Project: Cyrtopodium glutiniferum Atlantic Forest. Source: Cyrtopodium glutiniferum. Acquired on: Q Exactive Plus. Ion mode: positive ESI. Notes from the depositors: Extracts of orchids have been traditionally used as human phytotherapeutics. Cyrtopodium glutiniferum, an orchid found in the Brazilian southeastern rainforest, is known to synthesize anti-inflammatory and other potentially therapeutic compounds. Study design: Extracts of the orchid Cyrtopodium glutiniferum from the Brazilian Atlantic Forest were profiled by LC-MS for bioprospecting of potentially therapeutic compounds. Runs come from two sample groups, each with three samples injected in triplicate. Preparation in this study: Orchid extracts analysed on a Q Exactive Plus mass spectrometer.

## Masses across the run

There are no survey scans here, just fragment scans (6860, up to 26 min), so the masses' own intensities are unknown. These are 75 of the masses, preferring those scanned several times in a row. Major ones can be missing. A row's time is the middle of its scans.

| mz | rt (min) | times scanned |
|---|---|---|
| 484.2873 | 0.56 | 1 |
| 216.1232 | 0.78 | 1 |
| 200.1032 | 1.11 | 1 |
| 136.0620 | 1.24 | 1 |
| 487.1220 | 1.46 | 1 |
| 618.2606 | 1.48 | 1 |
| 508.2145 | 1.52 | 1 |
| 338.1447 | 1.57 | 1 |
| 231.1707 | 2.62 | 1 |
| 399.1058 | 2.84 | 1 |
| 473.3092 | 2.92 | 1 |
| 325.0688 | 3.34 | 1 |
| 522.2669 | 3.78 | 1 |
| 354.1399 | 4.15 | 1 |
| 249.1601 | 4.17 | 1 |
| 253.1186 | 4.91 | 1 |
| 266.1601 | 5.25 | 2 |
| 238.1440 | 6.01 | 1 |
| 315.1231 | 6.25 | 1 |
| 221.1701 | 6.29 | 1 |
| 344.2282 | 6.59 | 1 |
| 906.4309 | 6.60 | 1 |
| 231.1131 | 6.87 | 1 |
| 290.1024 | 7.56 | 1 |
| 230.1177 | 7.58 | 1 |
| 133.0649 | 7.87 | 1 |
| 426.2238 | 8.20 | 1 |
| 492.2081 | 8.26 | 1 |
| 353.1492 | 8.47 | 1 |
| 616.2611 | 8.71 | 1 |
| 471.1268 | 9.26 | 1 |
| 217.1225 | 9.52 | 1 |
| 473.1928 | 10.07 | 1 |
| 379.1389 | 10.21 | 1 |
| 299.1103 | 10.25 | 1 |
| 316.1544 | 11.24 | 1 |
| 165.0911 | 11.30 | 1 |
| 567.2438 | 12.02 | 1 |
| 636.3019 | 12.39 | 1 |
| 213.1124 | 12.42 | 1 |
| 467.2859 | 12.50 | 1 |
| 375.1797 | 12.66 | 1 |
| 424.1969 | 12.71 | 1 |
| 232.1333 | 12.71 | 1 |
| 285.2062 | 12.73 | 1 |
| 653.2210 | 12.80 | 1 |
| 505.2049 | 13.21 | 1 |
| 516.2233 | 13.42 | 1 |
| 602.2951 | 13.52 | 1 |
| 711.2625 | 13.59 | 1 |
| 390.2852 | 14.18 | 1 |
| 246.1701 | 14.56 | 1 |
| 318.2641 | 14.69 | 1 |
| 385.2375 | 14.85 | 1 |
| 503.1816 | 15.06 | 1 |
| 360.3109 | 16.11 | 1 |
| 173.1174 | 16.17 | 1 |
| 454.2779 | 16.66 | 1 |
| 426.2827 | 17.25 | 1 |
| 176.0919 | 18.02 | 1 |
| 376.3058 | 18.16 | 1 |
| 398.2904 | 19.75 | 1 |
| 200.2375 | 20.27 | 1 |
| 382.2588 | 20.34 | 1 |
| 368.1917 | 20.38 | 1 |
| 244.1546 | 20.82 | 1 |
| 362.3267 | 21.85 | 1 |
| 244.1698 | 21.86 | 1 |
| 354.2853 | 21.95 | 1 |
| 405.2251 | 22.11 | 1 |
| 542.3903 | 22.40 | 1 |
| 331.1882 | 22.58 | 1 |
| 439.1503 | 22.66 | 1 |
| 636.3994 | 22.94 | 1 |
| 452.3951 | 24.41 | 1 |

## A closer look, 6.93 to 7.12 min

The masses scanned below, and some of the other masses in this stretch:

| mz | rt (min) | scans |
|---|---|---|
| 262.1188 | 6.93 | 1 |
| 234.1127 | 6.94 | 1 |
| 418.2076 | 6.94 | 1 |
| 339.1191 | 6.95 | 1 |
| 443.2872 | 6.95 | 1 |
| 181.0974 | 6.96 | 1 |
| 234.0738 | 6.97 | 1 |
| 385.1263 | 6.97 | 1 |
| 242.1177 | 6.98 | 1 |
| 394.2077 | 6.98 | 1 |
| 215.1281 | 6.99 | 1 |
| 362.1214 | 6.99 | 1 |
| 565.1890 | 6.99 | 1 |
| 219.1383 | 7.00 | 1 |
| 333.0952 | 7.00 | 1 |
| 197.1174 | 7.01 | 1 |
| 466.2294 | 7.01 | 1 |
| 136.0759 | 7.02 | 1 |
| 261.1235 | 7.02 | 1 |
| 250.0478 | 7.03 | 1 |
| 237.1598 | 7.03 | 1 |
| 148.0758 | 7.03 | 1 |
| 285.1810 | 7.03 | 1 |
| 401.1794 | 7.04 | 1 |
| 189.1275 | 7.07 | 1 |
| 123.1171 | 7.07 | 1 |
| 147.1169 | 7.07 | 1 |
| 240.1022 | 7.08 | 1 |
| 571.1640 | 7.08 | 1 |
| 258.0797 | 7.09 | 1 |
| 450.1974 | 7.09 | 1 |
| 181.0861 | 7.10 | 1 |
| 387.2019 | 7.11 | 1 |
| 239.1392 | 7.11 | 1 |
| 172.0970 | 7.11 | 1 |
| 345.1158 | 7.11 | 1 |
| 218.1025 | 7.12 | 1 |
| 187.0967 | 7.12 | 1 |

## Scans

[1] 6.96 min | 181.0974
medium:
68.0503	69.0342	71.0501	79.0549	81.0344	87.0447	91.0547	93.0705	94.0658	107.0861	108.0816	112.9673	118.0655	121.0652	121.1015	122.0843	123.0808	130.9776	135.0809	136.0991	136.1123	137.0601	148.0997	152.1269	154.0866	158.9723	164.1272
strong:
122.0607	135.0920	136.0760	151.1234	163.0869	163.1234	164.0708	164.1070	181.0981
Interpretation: Composition C9H13N2O2+; not identified further. (p = 1.00).
Peak formulas, by exact mass: 68.0503 C4H6N+ (C5H7NO2 lost); 69.0342 C4H5O+ (C5H8N2O lost); 71.0501 C4H7O+ (C5H6N2O lost); 79.0549 C6H7+ (C3H6N2O2 lost); 81.0344 C5H5O+ (C4H8N2O lost); 87.0447 C4H7O2+ (C5H6N2 lost); 91.0547 C7H7+ (C2H6N2O2 lost); 93.0705 C7H9+ (C2H4N2O2 lost); 94.0658 C6H8N+ (C3H5NO2 lost); 107.0861 C8H11+ (CH2N2O2 lost); 108.0816 C7H10N+ (C2H3NO2 lost); 118.0655 C8H8N+ (CH5NO2 lost); 121.0652 C8H9O+ (CH4N2O lost); 122.0607 C7H8NO+ (C2H5NO lost); 123.0808 C8H11O+ (CH2N2O lost); 135.0920 C8H11N2+ (CH2O2 lost); 136.0760 C8H10NO+ (CH3NO lost); 137.0601 C8H9O2+ (CH4N2 lost); 154.0866 C8H12NO2+ (HCN lost); 163.0869 C9H11N2O+ (H2O lost); 164.0708 C9H10NO2+ (NH3 lost); 181.0981 C9H13N2O2+ (precursor)

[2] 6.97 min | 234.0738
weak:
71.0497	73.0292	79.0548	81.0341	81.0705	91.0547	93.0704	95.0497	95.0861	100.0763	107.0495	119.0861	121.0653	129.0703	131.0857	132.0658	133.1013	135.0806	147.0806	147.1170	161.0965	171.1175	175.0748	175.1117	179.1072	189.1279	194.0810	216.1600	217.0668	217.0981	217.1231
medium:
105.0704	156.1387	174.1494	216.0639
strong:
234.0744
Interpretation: Ion C10H13NNaO4+, likely [M+Na]+ of C10H13NO4; structure open. (p = 0.94).
Peak formulas, by exact mass: 71.0497 C4H7O+ (C6H6NNaO3 lost); 73.0292 C3H5O2+ (C7H8NNaO2 lost); 79.0548 C6H7+ (C4H6NNaO4 lost); 81.0341 C5H5O+ (C5H8NNaO3 lost); 81.0705 C6H9+ (C4H4NNaO4 lost); 91.0547 C7H7+ (C3H6NNaO4 lost); 93.0704 C7H9+ (C3H4NNaO4 lost); 95.0497 C6H7O+ (C4H6NNaO3 lost); 95.0861 C7H11+ (C3H2NNaO4 lost); 100.0763 C5H10NO+ (C5H3NaO3 lost); 105.0704 C8H9+ (C2H4NNaO4 lost); 107.0495 C7H7O+ (C3H6NNaO3 lost); 119.0861 C9H11+ (CH2NNaO4 lost); 121.0653 C8H9O+ (C2H4NNaO3 lost); 132.0658 C5H10NO3+ (C5H3NaO lost); 135.0806 C9H11O+ (CH2NNaO3 lost); 147.0806 C10H11O+ (H2NNaO3 lost); 194.0810 C10H12NO3+ (HNaO lost); 216.0639 C10H11NNaO3+ (H2O lost); 234.0744 C10H13NNaO4+ (precursor)

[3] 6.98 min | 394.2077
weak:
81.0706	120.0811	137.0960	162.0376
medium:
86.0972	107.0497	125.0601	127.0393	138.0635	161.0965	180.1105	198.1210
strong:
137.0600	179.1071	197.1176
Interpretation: Composition C17H32NO9+; not identified further. (p = 0.98).
Peak formulas, by exact mass: 81.0706 C6H9+; 107.0497 C7H7O+; 125.0601 C7H9O2+; 127.0393 C6H7O3+; 137.0600 C8H9O2+; 137.0960 C9H13O+; 161.0965 C11H13O+; 179.1071 C11H15O2+; 197.1176 C11H17O3+ (C6H15NO6 lost)

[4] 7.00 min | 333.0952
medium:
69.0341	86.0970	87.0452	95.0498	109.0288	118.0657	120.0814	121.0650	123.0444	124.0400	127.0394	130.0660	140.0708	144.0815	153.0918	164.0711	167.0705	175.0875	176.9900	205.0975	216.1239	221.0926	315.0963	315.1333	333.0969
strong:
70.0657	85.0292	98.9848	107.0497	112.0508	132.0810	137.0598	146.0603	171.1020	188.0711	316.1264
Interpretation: By mass alone: 171.1020 C9H15O3+, 153.0918 C9H13O2+, 146.0603 C9H8NO+, 144.0815 C10H10N+, 140.0708 C7H10NO2+, 132.0810 C9H10N+, 130.0660 C9H8N+, 127.0394 C6H7O3+, 124.0400 C6H6NO2+, 123.0444 C7H7O2+, 121.0650 C8H9O+, 120.0814 C8H10N+, 118.0657 C8H8N+, 112.0508 C4H6N3O+, 109.0288 C6H5O2+, 107.0497 C7H7O+, 95.0498 C6H7O+, 86.0970 C5H12N+, 85.0292 C4H5O2+, 70.0657 C4H8N+, 69.0341 C4H5O+.

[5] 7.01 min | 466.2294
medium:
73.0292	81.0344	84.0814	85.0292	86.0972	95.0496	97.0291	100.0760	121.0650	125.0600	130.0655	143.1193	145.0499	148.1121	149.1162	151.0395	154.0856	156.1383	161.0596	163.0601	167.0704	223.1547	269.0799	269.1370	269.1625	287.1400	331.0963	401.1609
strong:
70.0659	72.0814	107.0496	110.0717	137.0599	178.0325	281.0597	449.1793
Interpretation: By mass alone: 145.0499 C6H9O4+, 130.0655 C9H8N+, 125.0600 C7H9O2+, 121.0650 C8H9O+, 110.0717 C5H8N3+, 107.0496 C7H7O+, 100.0760 C5H10NO+, 97.0291 C5H5O2+, 95.0496 C6H7O+, 86.0972 C5H12N+, 85.0292 C4H5O2+, 84.0814 C5H10N+, 72.0814 C4H10N+.

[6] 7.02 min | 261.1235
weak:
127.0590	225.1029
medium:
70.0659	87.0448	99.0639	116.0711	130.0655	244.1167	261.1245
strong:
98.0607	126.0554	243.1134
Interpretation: Composition C14H17N2O3+; not identified further. (p = 1.00).
Peak formulas, by exact mass: 70.0659 C4H8N+ (C10H9NO3 lost); 87.0448 C4H7O2+ (C10H10N2O lost); 98.0607 C5H8NO+ (C9H9NO2 lost); 116.0711 C5H10NO2+ (C9H7NO lost); 126.0554 C6H8NO2+ (C8H9NO lost); 130.0655 C9H8N+ (C5H9NO3 lost); 243.1134 C14H15N2O2+ (H2O lost); 261.1245 C14H17N2O3+ (precursor)

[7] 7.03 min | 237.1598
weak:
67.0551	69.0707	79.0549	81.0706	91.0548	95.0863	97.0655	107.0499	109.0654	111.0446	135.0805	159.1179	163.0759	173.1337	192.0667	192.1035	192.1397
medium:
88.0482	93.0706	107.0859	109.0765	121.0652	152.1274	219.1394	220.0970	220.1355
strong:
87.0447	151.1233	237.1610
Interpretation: Tentative composition C13H21N2O2+. (p = 0.88).
Peak formulas, by exact mass: 67.0551 C5H7+ (C8H14N2O2 lost); 79.0549 C6H7+ (C7H14N2O2 lost); 87.0447 C4H7O2+ (C9H14N2 lost); 91.0548 C7H7+ (C6H14N2O2 lost); 93.0706 C7H9+ (C6H12N2O2 lost); 95.0863 C7H11+ (C6H10N2O2 lost); 107.0499 C7H7O+ (C6H14N2O lost); 107.0859 C8H11+ (C5H10N2O2 lost); 109.0765 C6H9N2+ (C7H12O2 lost); 111.0446 C6H7O2+ (C7H14N2 lost); 121.0652 C8H9O+ (C5H12N2O lost); 135.0805 C9H11O+ (C4H10N2O lost); 151.1233 C9H15N2+ (C4H6O2 lost); 237.1610 C13H21N2O2+ (precursor)

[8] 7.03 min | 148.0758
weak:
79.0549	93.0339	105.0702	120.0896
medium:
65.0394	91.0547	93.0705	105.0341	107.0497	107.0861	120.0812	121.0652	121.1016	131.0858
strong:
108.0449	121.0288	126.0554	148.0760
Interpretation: Composition C9H10NO+; not identified further.

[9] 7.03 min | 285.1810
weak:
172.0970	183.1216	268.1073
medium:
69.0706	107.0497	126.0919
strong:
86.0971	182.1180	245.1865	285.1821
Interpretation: Composition C14H25N2O4+; not identified further. (p = 0.94).
Peak formulas, by exact mass: 69.0706 C5H9+; 86.0971 C5H12N+ (C9H13NO4 lost); 107.0497 C7H7O+ (C7H18N2O3 lost); 126.0919 C7H12NO+ (C7H13NO3 lost); 182.1180 C10H16NO2+ (C4H9NO2 lost); 285.1821 C14H25N2O4+ (precursor)

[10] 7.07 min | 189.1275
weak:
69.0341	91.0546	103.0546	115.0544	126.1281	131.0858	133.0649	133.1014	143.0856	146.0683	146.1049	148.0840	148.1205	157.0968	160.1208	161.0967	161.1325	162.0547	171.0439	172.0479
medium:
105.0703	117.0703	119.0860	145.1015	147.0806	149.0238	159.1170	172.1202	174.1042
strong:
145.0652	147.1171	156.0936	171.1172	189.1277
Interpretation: Composition C13H17O+; not identified further. (p = 1.00).
Peak formulas, by exact mass: 69.0341 C4H5O+ (C9H12 lost); 91.0546 C7H7+ (C6H10O lost); 103.0546 C8H7+ (C5H10O lost); 105.0703 C8H9+ (C5H8O lost); 115.0544 C9H7+ (C4H10O lost); 117.0703 C9H9+ (C4H8O lost); 119.0860 C9H11+ (C4H6O lost); 131.0858 C10H11+ (C3H6O lost); 133.1014 C10H13+ (C3H4O lost); 143.0856 C11H11+ (C2H6O lost); 145.0652 C10H9O+ (C3H8 lost); 145.1015 C11H13+ (C2H4O lost); 147.0806 C10H11O+ (C3H6 lost); 147.1171 C11H15+ (C2H2O lost); 156.0936 C12H12+•; 159.1170 C12H15+ (CH2O lost); 161.0967 C11H13O+ (C2H4 lost); 171.1172 C13H15+ (H2O lost); 174.1042 C12H14O+•; 189.1277 C13H17O+ (precursor)

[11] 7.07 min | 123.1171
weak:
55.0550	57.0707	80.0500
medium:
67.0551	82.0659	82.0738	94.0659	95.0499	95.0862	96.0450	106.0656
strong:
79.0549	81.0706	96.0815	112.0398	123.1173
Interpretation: Composition C9H15+; not identified further. May be an in-source fragment. (p = 0.94).
Peak formulas, by exact mass: 55.0550 C4H7+ (C5H8 lost); 57.0707 C4H9+ (C5H6 lost); 67.0551 C5H7+ (C4H8 lost); 79.0549 C6H7+ (C3H8 lost); 81.0706 C6H9+ (C3H6 lost); 95.0862 C7H11+ (C2H4 lost); 123.1173 C9H15+ (precursor)

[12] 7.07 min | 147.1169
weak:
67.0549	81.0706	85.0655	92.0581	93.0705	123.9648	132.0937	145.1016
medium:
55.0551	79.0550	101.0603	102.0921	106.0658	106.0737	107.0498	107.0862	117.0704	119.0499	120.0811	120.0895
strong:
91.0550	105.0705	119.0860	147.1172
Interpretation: Composition C11H15+; not identified further. (p = 1.00).
Peak formulas, by exact mass: 55.0551 C4H7+ (C7H8 lost); 67.0549 C5H7+ (C6H8 lost); 79.0550 C6H7+ (C5H8 lost); 91.0550 C7H7+ (C4H8 lost); 93.0705 C7H9+ (C4H6 lost); 105.0705 C8H9+ (C3H6 lost); 107.0862 C8H11+ (C3H4 lost); 117.0704 C9H9+ (C2H6 lost); 119.0860 C9H11+ (C2H4 lost); 147.1172 C11H15+ (precursor)

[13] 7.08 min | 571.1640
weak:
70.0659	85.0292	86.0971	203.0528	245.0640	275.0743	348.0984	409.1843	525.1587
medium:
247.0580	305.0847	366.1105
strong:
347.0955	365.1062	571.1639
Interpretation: Ion C23H32NaO15+, likely [M+Na]+ of C23H32O15; structure open. (p = 0.94).
Peak formulas, by exact mass: 85.0292 C4H5O2+; 245.0640 C8H14NaO7+; 247.0580 C11H12NaO5+; 275.0743 C9H16NaO8+; 305.0847 C10H18NaO9+; 347.0955 C12H20NaO10+; 365.1062 C12H22NaO11+; 525.1587 C22H30NaO13+ (CH2O2 lost); 571.1639 C23H32NaO15+ (precursor)

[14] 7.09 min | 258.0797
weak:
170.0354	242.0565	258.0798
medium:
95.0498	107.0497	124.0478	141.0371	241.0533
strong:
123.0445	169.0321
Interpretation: Composition C11H16NO4S+; not identified further. (p = 1.00).
Peak formulas, by exact mass: 95.0498 C6H7O+ (C5H9NO3S lost); 107.0497 C7H7O+ (C4H9NO3S lost); 123.0445 C7H7O2+ (C4H9NO2S lost); 141.0371 C7H9OS+ (C4H7NO3 lost); 169.0321 C8H9O2S+ (C3H7NO2 lost); 241.0533 C11H13O4S+ (NH3 lost); 258.0798 C11H16NO4S+ (precursor)

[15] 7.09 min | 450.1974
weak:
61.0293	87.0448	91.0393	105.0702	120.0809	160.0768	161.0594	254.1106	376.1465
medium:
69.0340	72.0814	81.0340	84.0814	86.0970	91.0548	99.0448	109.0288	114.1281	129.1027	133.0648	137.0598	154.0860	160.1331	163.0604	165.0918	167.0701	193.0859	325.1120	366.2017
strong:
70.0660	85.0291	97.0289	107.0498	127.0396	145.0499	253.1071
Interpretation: Composition C19H32NO11+; not identified further. (p = 1.00).
Peak formulas, by exact mass: 69.0340 C4H5O+; 81.0340 C5H5O+; 85.0291 C4H5O2+; 91.0548 C7H7+; 97.0289 C5H5O2+; 99.0448 C5H7O2+; 107.0498 C7H7O+; 109.0288 C6H5O2+; 127.0396 C6H7O3+; 133.0648 C9H9O+; 137.0598 C8H9O2+; 145.0499 C6H9O4+; 154.0860 C8H12NO2+; 160.1331 C8H18NO2+; 163.0604 C6H11O5+; 165.0918 C10H13O2+; 167.0701 C9H11O3+; 193.0859 C11H13O3+

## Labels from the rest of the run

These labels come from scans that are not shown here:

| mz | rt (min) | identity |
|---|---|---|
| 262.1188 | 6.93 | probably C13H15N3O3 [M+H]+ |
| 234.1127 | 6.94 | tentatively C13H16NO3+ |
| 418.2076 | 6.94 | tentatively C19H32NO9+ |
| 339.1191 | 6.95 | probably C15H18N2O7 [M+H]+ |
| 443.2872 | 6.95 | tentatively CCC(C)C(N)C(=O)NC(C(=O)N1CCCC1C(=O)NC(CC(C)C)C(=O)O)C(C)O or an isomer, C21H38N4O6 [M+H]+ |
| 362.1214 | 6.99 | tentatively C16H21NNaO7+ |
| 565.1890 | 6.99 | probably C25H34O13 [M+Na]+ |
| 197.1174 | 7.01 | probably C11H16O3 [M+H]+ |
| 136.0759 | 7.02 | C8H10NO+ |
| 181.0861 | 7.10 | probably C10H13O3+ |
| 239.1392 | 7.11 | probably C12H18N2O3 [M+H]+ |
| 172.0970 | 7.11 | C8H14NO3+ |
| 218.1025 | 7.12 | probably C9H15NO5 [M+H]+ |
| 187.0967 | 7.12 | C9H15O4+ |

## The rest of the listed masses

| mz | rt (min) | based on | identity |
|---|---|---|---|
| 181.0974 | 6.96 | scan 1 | C9H13N2O2+ |
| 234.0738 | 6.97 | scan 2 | probably C10H13NO4 [M+Na]+ |
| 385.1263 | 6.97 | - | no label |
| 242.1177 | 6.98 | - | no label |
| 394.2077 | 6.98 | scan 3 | C17H32NO9+ |
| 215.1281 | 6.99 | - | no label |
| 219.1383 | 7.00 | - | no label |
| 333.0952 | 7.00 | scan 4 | no label |
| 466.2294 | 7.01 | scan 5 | no label |
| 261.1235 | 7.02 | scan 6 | C14H17N2O3+ |
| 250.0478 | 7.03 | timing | probably [M+K]+ of the molecule that gives 234.0738 (C10H13NO4) |
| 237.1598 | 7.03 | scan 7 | tentatively C13H21N2O2+ |
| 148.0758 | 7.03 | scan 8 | probably C9H10NO+ |
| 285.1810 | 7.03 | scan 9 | C14H25N2O4+ |
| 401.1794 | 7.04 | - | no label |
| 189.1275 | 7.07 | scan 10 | C13H17O+ |
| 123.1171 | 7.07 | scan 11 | probably C9H15+ |
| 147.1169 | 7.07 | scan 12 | C11H15+ |
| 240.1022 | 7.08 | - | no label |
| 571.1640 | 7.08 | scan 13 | probably C23H32O15 [M+Na]+ |
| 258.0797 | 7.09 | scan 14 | C11H16NO4S+ |
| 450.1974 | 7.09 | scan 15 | C19H32NO11+ |
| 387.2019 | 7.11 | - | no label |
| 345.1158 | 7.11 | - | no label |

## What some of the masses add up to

- At 6.97 min, 2 masses probably come from one molecule, C10H13NO4: 234.0738 [M+Na]+ and 250.0478 [M+K]+.